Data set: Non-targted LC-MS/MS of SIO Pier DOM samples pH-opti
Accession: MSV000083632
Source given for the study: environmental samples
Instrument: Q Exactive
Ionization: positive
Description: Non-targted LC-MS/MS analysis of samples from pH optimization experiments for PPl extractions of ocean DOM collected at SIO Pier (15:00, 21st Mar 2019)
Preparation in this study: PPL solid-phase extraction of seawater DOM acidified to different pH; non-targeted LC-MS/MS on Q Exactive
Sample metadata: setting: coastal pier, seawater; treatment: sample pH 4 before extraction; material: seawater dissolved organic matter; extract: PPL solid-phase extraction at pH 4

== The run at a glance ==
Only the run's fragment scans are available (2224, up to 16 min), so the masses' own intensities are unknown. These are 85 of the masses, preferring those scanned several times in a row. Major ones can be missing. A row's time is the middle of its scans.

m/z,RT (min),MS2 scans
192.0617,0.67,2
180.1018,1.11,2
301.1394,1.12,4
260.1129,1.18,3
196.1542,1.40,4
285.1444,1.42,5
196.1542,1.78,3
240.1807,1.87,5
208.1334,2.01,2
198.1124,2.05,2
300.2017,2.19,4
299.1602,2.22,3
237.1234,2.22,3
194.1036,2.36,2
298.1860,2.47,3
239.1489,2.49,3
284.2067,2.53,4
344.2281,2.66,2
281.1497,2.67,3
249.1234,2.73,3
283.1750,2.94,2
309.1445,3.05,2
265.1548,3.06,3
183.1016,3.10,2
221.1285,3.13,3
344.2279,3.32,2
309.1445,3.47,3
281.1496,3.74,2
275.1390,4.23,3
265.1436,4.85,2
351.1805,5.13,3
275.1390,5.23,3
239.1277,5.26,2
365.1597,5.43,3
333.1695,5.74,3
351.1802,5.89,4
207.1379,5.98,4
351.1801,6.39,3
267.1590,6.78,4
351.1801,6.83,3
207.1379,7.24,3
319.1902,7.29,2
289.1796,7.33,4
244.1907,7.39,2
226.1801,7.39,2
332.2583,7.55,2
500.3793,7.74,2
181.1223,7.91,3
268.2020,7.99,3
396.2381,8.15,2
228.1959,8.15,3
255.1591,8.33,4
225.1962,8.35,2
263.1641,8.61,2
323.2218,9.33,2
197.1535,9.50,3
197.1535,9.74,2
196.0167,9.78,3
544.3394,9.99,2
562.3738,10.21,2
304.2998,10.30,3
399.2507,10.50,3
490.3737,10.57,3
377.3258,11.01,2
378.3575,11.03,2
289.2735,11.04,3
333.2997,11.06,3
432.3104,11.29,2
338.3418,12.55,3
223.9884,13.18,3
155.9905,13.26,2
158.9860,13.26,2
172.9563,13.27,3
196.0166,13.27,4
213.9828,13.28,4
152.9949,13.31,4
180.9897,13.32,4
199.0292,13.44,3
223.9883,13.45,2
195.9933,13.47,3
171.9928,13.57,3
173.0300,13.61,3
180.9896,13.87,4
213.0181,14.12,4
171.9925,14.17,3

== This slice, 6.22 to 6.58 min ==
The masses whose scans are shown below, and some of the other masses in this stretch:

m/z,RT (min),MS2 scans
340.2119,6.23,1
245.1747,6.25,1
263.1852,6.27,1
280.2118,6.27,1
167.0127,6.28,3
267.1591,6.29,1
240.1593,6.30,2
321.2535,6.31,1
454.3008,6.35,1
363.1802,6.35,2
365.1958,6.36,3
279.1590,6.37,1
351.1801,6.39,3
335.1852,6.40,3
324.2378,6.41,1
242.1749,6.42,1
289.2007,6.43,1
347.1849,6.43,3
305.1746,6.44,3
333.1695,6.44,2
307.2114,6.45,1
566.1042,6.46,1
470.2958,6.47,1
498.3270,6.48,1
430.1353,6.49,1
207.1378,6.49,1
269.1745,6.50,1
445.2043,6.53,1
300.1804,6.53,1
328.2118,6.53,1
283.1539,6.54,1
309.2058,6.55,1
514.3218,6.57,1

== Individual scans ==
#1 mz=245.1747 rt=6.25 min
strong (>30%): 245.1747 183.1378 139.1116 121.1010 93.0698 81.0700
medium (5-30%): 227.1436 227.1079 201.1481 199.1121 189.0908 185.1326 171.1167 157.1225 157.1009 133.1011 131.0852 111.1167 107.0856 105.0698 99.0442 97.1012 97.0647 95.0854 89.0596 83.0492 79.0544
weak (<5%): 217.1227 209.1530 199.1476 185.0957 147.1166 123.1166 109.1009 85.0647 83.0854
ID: Composition C13H25O4+; not identified further. Confidence 1.00.
Peak formulas, by exact mass: m/z 79.0544 C6H7+; m/z 81.0700 C6H9+; m/z 83.0492 C5H7O+; m/z 83.0854 C6H11+; m/z 89.0596 C4H9O2+; m/z 93.0698 C7H9+; m/z 95.0854 C7H11+; m/z 97.0647 C6H9O+; m/z 97.1012 C7H13+; m/z 99.0442 C5H7O2+; m/z 105.0698 C8H9+; m/z 107.0856 C8H11+; m/z 109.1009 C8H13+; m/z 111.1167 C8H15+; m/z 121.1010 C9H13+; m/z 123.1166 C9H15+; m/z 131.0852 C10H11+; m/z 133.1011 C10H13+; m/z 139.1116 C9H15O+; m/z 157.1009 C12H13+; m/z 157.1225 C9H17O2+; m/z 183.1378 C11H19O2+; m/z 201.1481 C11H21O3+; m/z 245.1747 C13H25O4+ (precursor)

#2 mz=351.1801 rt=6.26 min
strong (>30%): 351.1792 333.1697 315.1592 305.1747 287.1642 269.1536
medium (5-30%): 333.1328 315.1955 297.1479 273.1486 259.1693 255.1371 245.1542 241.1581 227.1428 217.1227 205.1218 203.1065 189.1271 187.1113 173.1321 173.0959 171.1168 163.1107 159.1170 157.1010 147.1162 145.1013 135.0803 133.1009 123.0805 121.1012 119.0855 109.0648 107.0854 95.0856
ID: C19H27O6+; most likely C19H26O6 as [M+H]+. No structure assigned. Confidence 0.91.
Peak formulas, by exact mass: m/z 95.0856 C7H11+; m/z 107.0854 C8H11+; m/z 109.0648 C7H9O+; m/z 119.0855 C9H11+; m/z 121.1012 C9H13+; m/z 123.0805 C8H11O+; m/z 133.1009 C10H13+; m/z 135.0803 C9H11O+; m/z 145.1013 C11H13+; m/z 147.1162 C11H15+; m/z 157.1010 C12H13+; m/z 159.1170 C12H15+; m/z 163.1107 C11H15O+; m/z 171.1168 C13H15+; m/z 173.0959 C12H13O+; m/z 173.1321 C13H17+; m/z 187.1113 C13H15O+; m/z 189.1271 C13H17O+; m/z 203.1065 C13H15O2+; m/z 205.1218 C13H17O2+; m/z 217.1227 C14H17O2+; m/z 227.1428 C16H19O+; m/z 241.1581 C17H21O+; m/z 245.1542 C16H21O2+; m/z 255.1371 C17H19O2+; m/z 259.1693 C17H23O2+; m/z 269.1536 C18H21O2+; m/z 273.1486 C17H21O3+; m/z 287.1642 C18H23O3+; m/z 297.1479 C19H21O3+; m/z 305.1747 C18H25O4+; m/z 315.1592 C19H23O4+; m/z 333.1697 C19H25O5+; m/z 351.1792 C19H27O6+ (precursor)

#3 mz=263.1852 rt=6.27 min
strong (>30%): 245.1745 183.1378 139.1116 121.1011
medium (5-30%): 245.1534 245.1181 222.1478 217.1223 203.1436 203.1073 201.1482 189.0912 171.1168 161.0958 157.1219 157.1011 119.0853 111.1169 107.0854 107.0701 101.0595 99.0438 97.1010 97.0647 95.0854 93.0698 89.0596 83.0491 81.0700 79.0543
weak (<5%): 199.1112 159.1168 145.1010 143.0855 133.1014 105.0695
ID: C13H27O5+; most likely C13H26O5 as [M+H]+. No structure assigned. Confidence 0.99.
Ranked candidates for C13H26O5 [M+H]+: O=C(CCCCCCCCO)OCCOCCO (in silico) 13%; none of these 87%
Peak formulas, by exact mass: m/z 79.0543 C6H7+; m/z 81.0700 C6H9+; m/z 83.0491 C5H7O+; m/z 89.0596 C4H9O2+; m/z 93.0698 C7H9+; m/z 95.0854 C7H11+; m/z 97.0647 C6H9O+; m/z 97.1010 C7H13+; m/z 99.0438 C5H7O2+; m/z 101.0595 C5H9O2+; m/z 105.0695 C8H9+; m/z 107.0701 C4H11O3+; m/z 107.0854 C8H11+; m/z 111.1169 C8H15+; m/z 119.0853 C9H11+; m/z 121.1011 C9H13+; m/z 133.1014 C10H13+; m/z 139.1116 C9H15O+; m/z 143.0855 C11H11+; m/z 145.1010 C11H13+; m/z 157.1219 C9H17O2+; m/z 159.1168 C12H15+; m/z 161.0958 C11H13O+; m/z 183.1378 C11H19O2+; m/z 201.1482 C11H21O3+; m/z 245.1745 C13H25O4+

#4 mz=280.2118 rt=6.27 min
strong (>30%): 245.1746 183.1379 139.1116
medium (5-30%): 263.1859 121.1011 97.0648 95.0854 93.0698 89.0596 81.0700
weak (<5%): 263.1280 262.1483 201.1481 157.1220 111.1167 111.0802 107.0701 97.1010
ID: Elutes with scan 3, and the two masses fit one molecule, C13H26O5, as [M+H]+ there and [M+NH4]+ here. That would make the ion C13H30NO5+.
Ranked candidates for C13H26O5 [M+NH4]+: O=C(CCCCCCCCO)OCCOCCO (in silico) 14%; none of these 86%
Peak formulas, by exact mass: m/z 81.0700 C6H9+; m/z 89.0596 C4H9O2+; m/z 93.0698 C7H9+; m/z 95.0854 C7H11+; m/z 97.0648 C6H9O+; m/z 121.1011 C9H13+; m/z 139.1116 C9H15O+; m/z 183.1379 C11H19O2+; m/z 201.1481 C11H21O3+; m/z 245.1746 C13H25O4+; m/z 263.1859 C13H27O5+

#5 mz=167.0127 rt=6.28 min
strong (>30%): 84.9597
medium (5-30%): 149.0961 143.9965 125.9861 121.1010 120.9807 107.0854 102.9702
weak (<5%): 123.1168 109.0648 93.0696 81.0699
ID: Likely inorganic or metal-containing ion. This scan alone may not settle the call. Confidence 0.78.

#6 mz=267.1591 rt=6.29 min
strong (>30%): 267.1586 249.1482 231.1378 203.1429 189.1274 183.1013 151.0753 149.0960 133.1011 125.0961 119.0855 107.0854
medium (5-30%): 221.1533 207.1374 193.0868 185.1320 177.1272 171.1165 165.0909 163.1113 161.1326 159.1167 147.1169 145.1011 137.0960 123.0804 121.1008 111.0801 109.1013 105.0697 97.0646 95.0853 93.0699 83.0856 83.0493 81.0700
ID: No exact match. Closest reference: Terrecyclic Acid, C=C1C(=O)CC2C3CCC(C(=O)O)C12CC3(C)C ([M+H]+ 249.1485), shifted by +18.0106 (+H2O). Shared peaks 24, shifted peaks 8. That gives C15H23O4+. Treat the relationship as a lead only.
Peak formulas, by exact mass: m/z 93.0699 C7H9+; m/z 95.0853 C7H11+; m/z 105.0697 C8H9+; m/z 107.0854 C8H11+; m/z 111.0801 C7H11O+; m/z 119.0855 C9H11+; m/z 121.1008 C9H13+; m/z 123.0804 C8H11O+; m/z 125.0961 C8H13O+; m/z 133.1011 C10H13+; m/z 137.0960 C9H13O+; m/z 145.1011 C11H13+; m/z 147.1169 C11H15+; m/z 149.0960 C10H13O+; m/z 151.0753 C9H11O2+; m/z 159.1167 C12H15+; m/z 161.1326 C12H17+; m/z 163.1113 C11H15O+; m/z 165.0909 C10H13O2+; m/z 171.1165 C13H15+; m/z 177.1272 C12H17O+; m/z 183.1013 C10H15O3+; m/z 185.1320 C14H17+; m/z 189.1274 C13H17O+; m/z 203.1429 C14H19O+; m/z 207.1374 C13H19O2+; m/z 221.1533 C14H21O2+; m/z 231.1378 C15H19O2+; m/z 249.1482 C15H21O3+; m/z 267.1586 C15H23O4+ (precursor)

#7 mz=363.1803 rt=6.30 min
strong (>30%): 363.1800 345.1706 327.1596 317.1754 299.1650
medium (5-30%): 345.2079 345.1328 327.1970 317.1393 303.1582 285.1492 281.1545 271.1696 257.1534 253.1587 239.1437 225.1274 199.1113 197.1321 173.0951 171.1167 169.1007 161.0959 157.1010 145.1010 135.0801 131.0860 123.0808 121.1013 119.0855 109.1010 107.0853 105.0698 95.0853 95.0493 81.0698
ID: C20H27O6+; most likely C20H26O6 as [M+H]+. No structure assigned. Confidence 0.91.
Peak formulas, by exact mass: m/z 81.0698 C6H9+; m/z 95.0493 C6H7O+; m/z 95.0853 C7H11+; m/z 105.0698 C8H9+; m/z 107.0853 C8H11+; m/z 109.1010 C8H13+; m/z 119.0855 C9H11+; m/z 121.1013 C9H13+; m/z 123.0808 C8H11O+; m/z 131.0860 C10H11+; m/z 135.0801 C9H11O+; m/z 145.1010 C11H13+; m/z 157.1010 C12H13+; m/z 161.0959 C11H13O+; m/z 169.1007 C13H13+; m/z 171.1167 C13H15+; m/z 173.0951 C12H13O+; m/z 197.1321 C15H17+; m/z 199.1113 C14H15O+; m/z 225.1274 C16H17O+; m/z 239.1437 C17H19O+; m/z 253.1587 C18H21O+; m/z 257.1534 C17H21O2+; m/z 271.1696 C18H23O2+; m/z 285.1492 C18H21O3+; m/z 303.1582 C18H23O4+; m/z 317.1754 C19H25O4+; m/z 327.1596 C20H23O4+; m/z 363.1800 C20H27O6+ (precursor)

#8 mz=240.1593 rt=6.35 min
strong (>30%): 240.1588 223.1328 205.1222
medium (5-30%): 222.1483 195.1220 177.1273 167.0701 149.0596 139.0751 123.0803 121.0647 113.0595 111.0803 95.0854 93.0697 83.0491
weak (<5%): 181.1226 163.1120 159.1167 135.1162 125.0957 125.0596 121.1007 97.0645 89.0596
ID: Composition C13H22NO3+; not identified further. Confidence 1.00.
Peak formulas, by exact mass: m/z 83.0491 C5H7O+; m/z 93.0697 C7H9+; m/z 95.0854 C7H11+; m/z 111.0803 C7H11O+; m/z 113.0595 C6H9O2+; m/z 121.0647 C8H9O+; m/z 123.0803 C8H11O+; m/z 139.0751 C8H11O2+; m/z 163.1120 C11H15O+; m/z 167.0701 C9H11O3+; m/z 177.1273 C12H17O+; m/z 205.1222 C13H17O2+; m/z 222.1483 C13H20NO2+; m/z 223.1328 C13H19O3+; m/z 240.1588 C13H22NO3+ (precursor)

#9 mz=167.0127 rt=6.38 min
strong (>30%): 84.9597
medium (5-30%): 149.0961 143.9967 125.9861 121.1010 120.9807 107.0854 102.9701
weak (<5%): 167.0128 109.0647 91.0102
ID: Likely inorganic or metal-containing ion. Confidence 0.80.

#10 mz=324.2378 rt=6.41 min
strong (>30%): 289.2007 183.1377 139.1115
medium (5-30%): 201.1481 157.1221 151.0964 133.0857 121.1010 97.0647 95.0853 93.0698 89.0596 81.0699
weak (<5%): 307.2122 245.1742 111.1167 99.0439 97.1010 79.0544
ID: C15H34NO6+; most likely C15H30O6 as [M+NH4]+. No structure assigned. Confidence 1.00. Class: Fatty Acyls.
Ranked candidates for C15H30O6 [M+NH4]+: O=C(CCCCCCCCO)OCCOCCOCCO (in silico) 7%; O=C(O)CCCCCCCCOCCOCCOCCO (in silico) 3%; none of these 90%
Peak formulas, by exact mass: m/z 81.0699 C6H9+; m/z 89.0596 C4H9O2+; m/z 93.0698 C7H9+; m/z 95.0853 C7H11+; m/z 97.0647 C6H9O+; m/z 97.1010 C7H13+; m/z 111.1167 C8H15+; m/z 121.1010 C9H13+; m/z 133.0857 C6H13O3+; m/z 139.1115 C9H15O+; m/z 151.0964 C6H15O4+; m/z 157.1221 C9H17O2+; m/z 245.1742 C13H25O4+; m/z 289.2007 C15H29O5+; m/z 307.2122 C15H31O6+

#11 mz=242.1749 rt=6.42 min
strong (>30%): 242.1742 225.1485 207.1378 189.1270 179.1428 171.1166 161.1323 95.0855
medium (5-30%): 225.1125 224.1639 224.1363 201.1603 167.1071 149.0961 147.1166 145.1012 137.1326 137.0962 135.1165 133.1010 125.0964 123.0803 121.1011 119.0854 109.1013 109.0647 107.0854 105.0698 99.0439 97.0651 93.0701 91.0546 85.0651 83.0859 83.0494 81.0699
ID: Composition C13H24NO3+; not identified further. Confidence 0.99.
Peak formulas, by exact mass: m/z 81.0699 C6H9+; m/z 83.0494 C5H7O+; m/z 83.0859 C6H11+; m/z 85.0651 C5H9O+; m/z 91.0546 C7H7+; m/z 93.0701 C7H9+; m/z 95.0855 C7H11+; m/z 97.0651 C6H9O+; m/z 99.0439 C5H7O2+; m/z 105.0698 C8H9+; m/z 107.0854 C8H11+; m/z 109.0647 C7H9O+; m/z 109.1013 C8H13+; m/z 119.0854 C9H11+; m/z 121.1011 C9H13+; m/z 123.0803 C8H11O+; m/z 125.0964 C8H13O+; m/z 133.1010 C10H13+; m/z 135.1165 C10H15+; m/z 137.0962 C9H13O+; m/z 137.1326 C10H17+; m/z 145.1012 C11H13+; m/z 147.1166 C11H15+; m/z 149.0961 C10H13O+; m/z 161.1323 C12H17+; m/z 167.1071 C10H15O2+; m/z 171.1166 C13H15+; m/z 179.1428 C12H19O+; m/z 189.1270 C13H17O+; m/z 207.1378 C13H19O2+; m/z 224.1639 C13H22NO2+; m/z 225.1485 C13H21O3+; m/z 242.1742 C13H24NO3+ (precursor)

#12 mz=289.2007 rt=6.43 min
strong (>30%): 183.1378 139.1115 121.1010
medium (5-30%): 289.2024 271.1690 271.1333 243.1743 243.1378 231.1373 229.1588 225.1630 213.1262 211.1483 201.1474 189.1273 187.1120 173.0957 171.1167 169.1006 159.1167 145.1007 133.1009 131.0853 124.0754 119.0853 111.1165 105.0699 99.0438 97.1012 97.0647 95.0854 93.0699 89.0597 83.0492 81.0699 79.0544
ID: Elutes with scan 10, and together they fit one molecule, C15H30O6, as [M+NH4]+ there and [M+H-H2O]+ here. The ion is then C15H29O5+.
Peak formulas, by exact mass: m/z 79.0544 C6H7+; m/z 81.0699 C6H9+; m/z 83.0492 C5H7O+; m/z 89.0597 C4H9O2+; m/z 93.0699 C7H9+; m/z 95.0854 C7H11+; m/z 97.0647 C6H9O+; m/z 97.1012 C7H13+; m/z 99.0438 C5H7O2+; m/z 105.0699 C8H9+; m/z 111.1165 C8H15+; m/z 119.0853 C9H11+; m/z 121.1010 C9H13+; m/z 131.0853 C10H11+; m/z 133.1009 C10H13+; m/z 139.1115 C9H15O+; m/z 145.1007 C11H13+; m/z 159.1167 C12H15+; m/z 171.1167 C13H15+; m/z 173.0957 C12H13O+; m/z 183.1378 C11H19O2+; m/z 187.1120 C13H15O+; m/z 189.1273 C13H17O+; m/z 201.1474 C11H21O3+; m/z 289.2024 C15H29O5+ (precursor)

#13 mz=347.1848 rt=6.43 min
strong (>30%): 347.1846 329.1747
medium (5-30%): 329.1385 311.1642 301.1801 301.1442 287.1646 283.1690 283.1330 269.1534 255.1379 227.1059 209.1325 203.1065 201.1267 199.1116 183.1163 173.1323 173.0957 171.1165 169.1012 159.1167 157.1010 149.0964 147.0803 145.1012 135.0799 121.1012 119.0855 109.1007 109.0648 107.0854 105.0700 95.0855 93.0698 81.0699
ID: Composition C20H27O5+; not identified further. Confidence 1.00.
Peak formulas, by exact mass: m/z 81.0699 C6H9+; m/z 93.0698 C7H9+; m/z 95.0855 C7H11+; m/z 105.0700 C8H9+; m/z 107.0854 C8H11+; m/z 109.0648 C7H9O+; m/z 109.1007 C8H13+; m/z 119.0855 C9H11+; m/z 121.1012 C9H13+; m/z 135.0799 C9H11O+; m/z 145.1012 C11H13+; m/z 147.0803 C10H11O+; m/z 149.0964 C10H13O+; m/z 157.1010 C12H13+; m/z 159.1167 C12H15+; m/z 169.1012 C13H13+; m/z 171.1165 C13H15+; m/z 173.0957 C12H13O+; m/z 173.1323 C13H17+; m/z 183.1163 C14H15+; m/z 199.1116 C14H15O+; m/z 201.1267 C14H17O+; m/z 203.1065 C13H15O2+; m/z 209.1325 C16H17+; m/z 227.1059 C15H15O2+; m/z 255.1379 C17H19O2+; m/z 269.1534 C18H21O2+; m/z 283.1330 C18H19O3+; m/z 283.1690 C19H23O2+; m/z 287.1646 C18H23O3+; m/z 301.1442 C18H21O4+; m/z 301.1801 C19H25O3+; m/z 311.1642 C20H23O3+; m/z 329.1747 C20H25O4+; m/z 347.1846 C20H27O5+ (precursor)

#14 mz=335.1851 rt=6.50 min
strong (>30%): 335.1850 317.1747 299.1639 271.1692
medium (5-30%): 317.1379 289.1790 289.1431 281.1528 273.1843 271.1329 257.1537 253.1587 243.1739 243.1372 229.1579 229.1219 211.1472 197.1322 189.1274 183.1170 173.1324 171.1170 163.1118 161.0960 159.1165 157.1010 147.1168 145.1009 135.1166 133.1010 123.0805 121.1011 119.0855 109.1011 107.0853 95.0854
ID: Composition C19H27O5+; not identified further. Confidence 1.00.
Peak formulas, by exact mass: m/z 95.0854 C7H11+; m/z 107.0853 C8H11+; m/z 109.1011 C8H13+; m/z 119.0855 C9H11+; m/z 121.1011 C9H13+; m/z 123.0805 C8H11O+; m/z 133.1010 C10H13+; m/z 135.1166 C10H15+; m/z 145.1009 C11H13+; m/z 147.1168 C11H15+; m/z 157.1010 C12H13+; m/z 159.1165 C12H15+; m/z 161.0960 C11H13O+; m/z 163.1118 C11H15O+; m/z 171.1170 C13H15+; m/z 173.1324 C13H17+; m/z 183.1170 C14H15+; m/z 189.1274 C13H17O+; m/z 197.1322 C15H17+; m/z 211.1472 C16H19+; m/z 229.1219 C15H17O2+; m/z 229.1579 C16H21O+; m/z 243.1372 C16H19O2+; m/z 243.1739 C17H23O+; m/z 253.1587 C18H21O+; m/z 257.1537 C17H21O2+; m/z 271.1329 C17H19O3+; m/z 271.1692 C18H23O2+; m/z 273.1843 C18H25O2+; m/z 281.1528 C19H21O2+; m/z 289.1431 C17H21O4+; m/z 289.1790 C18H25O3+; m/z 299.1639 C19H23O3+; m/z 317.1747 C19H25O4+; m/z 335.1850 C19H27O5+ (precursor)

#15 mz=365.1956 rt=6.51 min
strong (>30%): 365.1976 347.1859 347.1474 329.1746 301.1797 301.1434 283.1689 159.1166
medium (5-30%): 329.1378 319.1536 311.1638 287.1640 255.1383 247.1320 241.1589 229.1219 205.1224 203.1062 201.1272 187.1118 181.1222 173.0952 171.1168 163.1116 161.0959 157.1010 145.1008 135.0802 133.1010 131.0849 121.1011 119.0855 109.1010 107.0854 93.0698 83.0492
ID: C20H29O6+; most likely C20H28O6 as [M+H]+. No structure assigned. Confidence 0.84.
Peak formulas, by exact mass: m/z 83.0492 C5H7O+; m/z 93.0698 C7H9+; m/z 107.0854 C8H11+; m/z 109.1010 C8H13+; m/z 119.0855 C9H11+; m/z 121.1011 C9H13+; m/z 131.0849 C10H11+; m/z 133.1010 C10H13+; m/z 135.0802 C9H11O+; m/z 145.1008 C11H13+; m/z 157.1010 C12H13+; m/z 159.1166 C12H15+; m/z 161.0959 C11H13O+; m/z 163.1116 C11H15O+; m/z 171.1168 C13H15+; m/z 173.0952 C12H13O+; m/z 181.1222 C11H17O2+; m/z 187.1118 C13H15O+; m/z 201.1272 C14H17O+; m/z 203.1062 C13H15O2+; m/z 205.1224 C13H17O2+; m/z 229.1219 C15H17O2+; m/z 241.1589 C17H21O+; m/z 247.1320 C15H19O3+; m/z 255.1383 C17H19O2+; m/z 283.1689 C19H23O2+; m/z 287.1640 C18H23O3+; m/z 301.1434 C18H21O4+; m/z 301.1797 C19H25O3+; m/z 311.1638 C20H23O3+; m/z 319.1536 C18H23O5+; m/z 329.1746 C20H25O4+; m/z 347.1859 C20H27O5+; m/z 365.1976 C20H29O6+ (precursor)

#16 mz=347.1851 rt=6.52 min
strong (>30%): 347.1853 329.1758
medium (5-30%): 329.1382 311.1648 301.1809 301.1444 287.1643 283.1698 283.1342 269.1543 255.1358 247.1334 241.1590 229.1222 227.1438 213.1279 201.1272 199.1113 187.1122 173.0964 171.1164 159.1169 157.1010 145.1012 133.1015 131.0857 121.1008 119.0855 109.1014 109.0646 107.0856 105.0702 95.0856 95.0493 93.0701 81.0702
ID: Composition C20H27O5+; not identified further. Confidence 1.00.
Peak formulas, by exact mass: m/z 81.0702 C6H9+; m/z 93.0701 C7H9+; m/z 95.0493 C6H7O+; m/z 95.0856 C7H11+; m/z 105.0702 C8H9+; m/z 107.0856 C8H11+; m/z 109.0646 C7H9O+; m/z 109.1014 C8H13+; m/z 119.0855 C9H11+; m/z 121.1008 C9H13+; m/z 131.0857 C10H11+; m/z 133.1015 C10H13+; m/z 145.1012 C11H13+; m/z 157.1010 C12H13+; m/z 159.1169 C12H15+; m/z 171.1164 C13H15+; m/z 173.0964 C12H13O+; m/z 187.1122 C13H15O+; m/z 199.1113 C14H15O+; m/z 201.1272 C14H17O+; m/z 213.1279 C15H17O+; m/z 227.1438 C16H19O+; m/z 229.1222 C15H17O2+; m/z 241.1590 C17H21O+; m/z 247.1334 C15H19O3+; m/z 269.1543 C18H21O2+; m/z 283.1698 C19H23O2+; m/z 287.1643 C18H23O3+; m/z 311.1648 C20H23O3+; m/z 347.1853 C20H27O5+ (precursor)

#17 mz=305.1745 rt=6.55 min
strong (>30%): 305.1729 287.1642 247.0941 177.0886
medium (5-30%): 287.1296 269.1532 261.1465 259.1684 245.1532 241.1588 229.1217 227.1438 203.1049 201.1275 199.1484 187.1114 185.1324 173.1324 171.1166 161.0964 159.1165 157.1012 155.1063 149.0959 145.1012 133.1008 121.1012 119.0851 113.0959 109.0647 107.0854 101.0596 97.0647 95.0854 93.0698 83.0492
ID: Composition C18H25O4+; not identified further. This scan alone may not settle the call. Confidence 0.98.
Ranked candidates for C18H24O4 [M+H]+: C=C1CCC(C2CC(=O)OC2=O)C(=O)CCC2C1CC2(C)C 7%; CC(C=CC1(O)C(C)=C(C2CC2)C(=O)CC1(C)C)=CC(=O)O 3%; none of these 90%
Peak formulas, by exact mass: m/z 83.0492 C5H7O+; m/z 93.0698 C7H9+; m/z 95.0854 C7H11+; m/z 97.0647 C6H9O+; m/z 101.0596 C5H9O2+; m/z 107.0854 C8H11+; m/z 109.0647 C7H9O+; m/z 113.0959 C7H13O+; m/z 119.0851 C9H11+; m/z 121.1012 C9H13+; m/z 133.1008 C10H13+; m/z 145.1012 C11H13+; m/z 149.0959 C10H13O+; m/z 155.1063 C9H15O2+; m/z 157.1012 C12H13+; m/z 159.1165 C12H15+; m/z 161.0964 C11H13O+; m/z 171.1166 C13H15+; m/z 173.1324 C13H17+; m/z 185.1324 C14H17+; m/z 187.1114 C13H15O+; m/z 199.1484 C15H19+; m/z 201.1275 C14H17O+; m/z 227.1438 C16H19O+; m/z 229.1217 C15H17O2+; m/z 241.1588 C17H21O+; m/z 245.1532 C16H21O2+; m/z 259.1684 C17H23O2+; m/z 269.1532 C18H21O2+; m/z 287.1642 C18H23O3+; m/z 305.1729 C18H25O4+ (precursor)

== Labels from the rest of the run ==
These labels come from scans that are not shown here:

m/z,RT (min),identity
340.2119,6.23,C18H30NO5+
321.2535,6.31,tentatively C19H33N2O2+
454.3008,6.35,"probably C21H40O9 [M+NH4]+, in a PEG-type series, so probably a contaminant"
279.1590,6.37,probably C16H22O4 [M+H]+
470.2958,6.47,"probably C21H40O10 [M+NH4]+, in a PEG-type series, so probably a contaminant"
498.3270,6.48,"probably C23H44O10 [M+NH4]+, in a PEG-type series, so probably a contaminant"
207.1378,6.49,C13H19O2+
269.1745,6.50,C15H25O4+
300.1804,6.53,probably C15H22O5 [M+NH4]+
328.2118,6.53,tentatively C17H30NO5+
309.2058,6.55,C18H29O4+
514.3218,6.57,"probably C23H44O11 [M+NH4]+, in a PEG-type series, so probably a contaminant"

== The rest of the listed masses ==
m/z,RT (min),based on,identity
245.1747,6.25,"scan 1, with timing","probably [M+H-H2O]+ of the molecule that gives 263.1852 (C13H26O5), in a PEG-type series, so probably a contaminant"
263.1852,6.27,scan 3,"probably C13H26O5 [M+H]+, in a PEG-type series, so probably a contaminant"
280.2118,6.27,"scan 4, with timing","probably [M+NH4]+ of the molecule that gives 263.1852 (C13H26O5), in a PEG-type series, so probably a contaminant"
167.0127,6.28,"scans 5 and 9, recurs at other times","probably an inorganic or metal-containing ion (perhaps background, or a peak's tail)"
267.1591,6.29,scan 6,C15H23O4+
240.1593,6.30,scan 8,C13H22NO3+
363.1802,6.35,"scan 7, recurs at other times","probably C20H26O6 [M+H]+ (perhaps background, or a peak's tail)"
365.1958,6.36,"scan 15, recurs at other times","probably C20H28O6 [M+H]+ (perhaps background, or a peak's tail)"
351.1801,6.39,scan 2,probably C19H26O6 [M+H]+
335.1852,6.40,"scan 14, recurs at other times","C19H27O5+ (perhaps background, or a peak's tail)"
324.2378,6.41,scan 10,"probably C15H30O6 [M+NH4]+, in a PEG-type series, so probably a contaminant"
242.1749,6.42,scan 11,C13H24NO3+
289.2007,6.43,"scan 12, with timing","probably [M+H-H2O]+ of the molecule that gives 324.2378 (C15H30O6), in a PEG-type series, so probably a contaminant"
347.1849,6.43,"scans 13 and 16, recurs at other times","C20H27O5+ (perhaps background, or a peak's tail)"
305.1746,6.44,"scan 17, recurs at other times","probably C18H25O4+ (perhaps background, or a peak's tail)"
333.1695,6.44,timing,probably [M+H-H2O]+ of the molecule that gives 351.1801 (C19H26O6)
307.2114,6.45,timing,"probably [M+H]+ of the molecule that gives 324.2378 (C15H30O6), in a PEG-type series, so probably a contaminant"
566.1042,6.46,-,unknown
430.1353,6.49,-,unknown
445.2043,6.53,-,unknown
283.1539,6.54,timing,probably [M+H]+ of the molecule that gives 300.1804 (C15H22O5)

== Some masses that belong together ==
- At 6.27 min, 3 masses probably come from one molecule, C13H26O5, in a PEG-type series, so probably a contaminant: 263.1852 [M+H]+, 280.2118 [M+NH4]+ and 245.1747 [M+H-H2O]+.
- At 6.39 min, 2 masses probably come from one molecule, C19H26O6: 351.1801 [M+H]+ and 333.1695 [M+H-H2O]+.
- At 6.41 min, 3 masses probably come from one molecule, C15H30O6, in a PEG-type series, so probably a contaminant: 324.2378 [M+NH4]+, 307.2114 [M+H]+ and 289.2007 [M+H-H2O]+.
- At 6.53 min, 2 masses probably come from one molecule, C15H22O5: 300.1804 [M+NH4]+ and 283.1539 [M+H]+.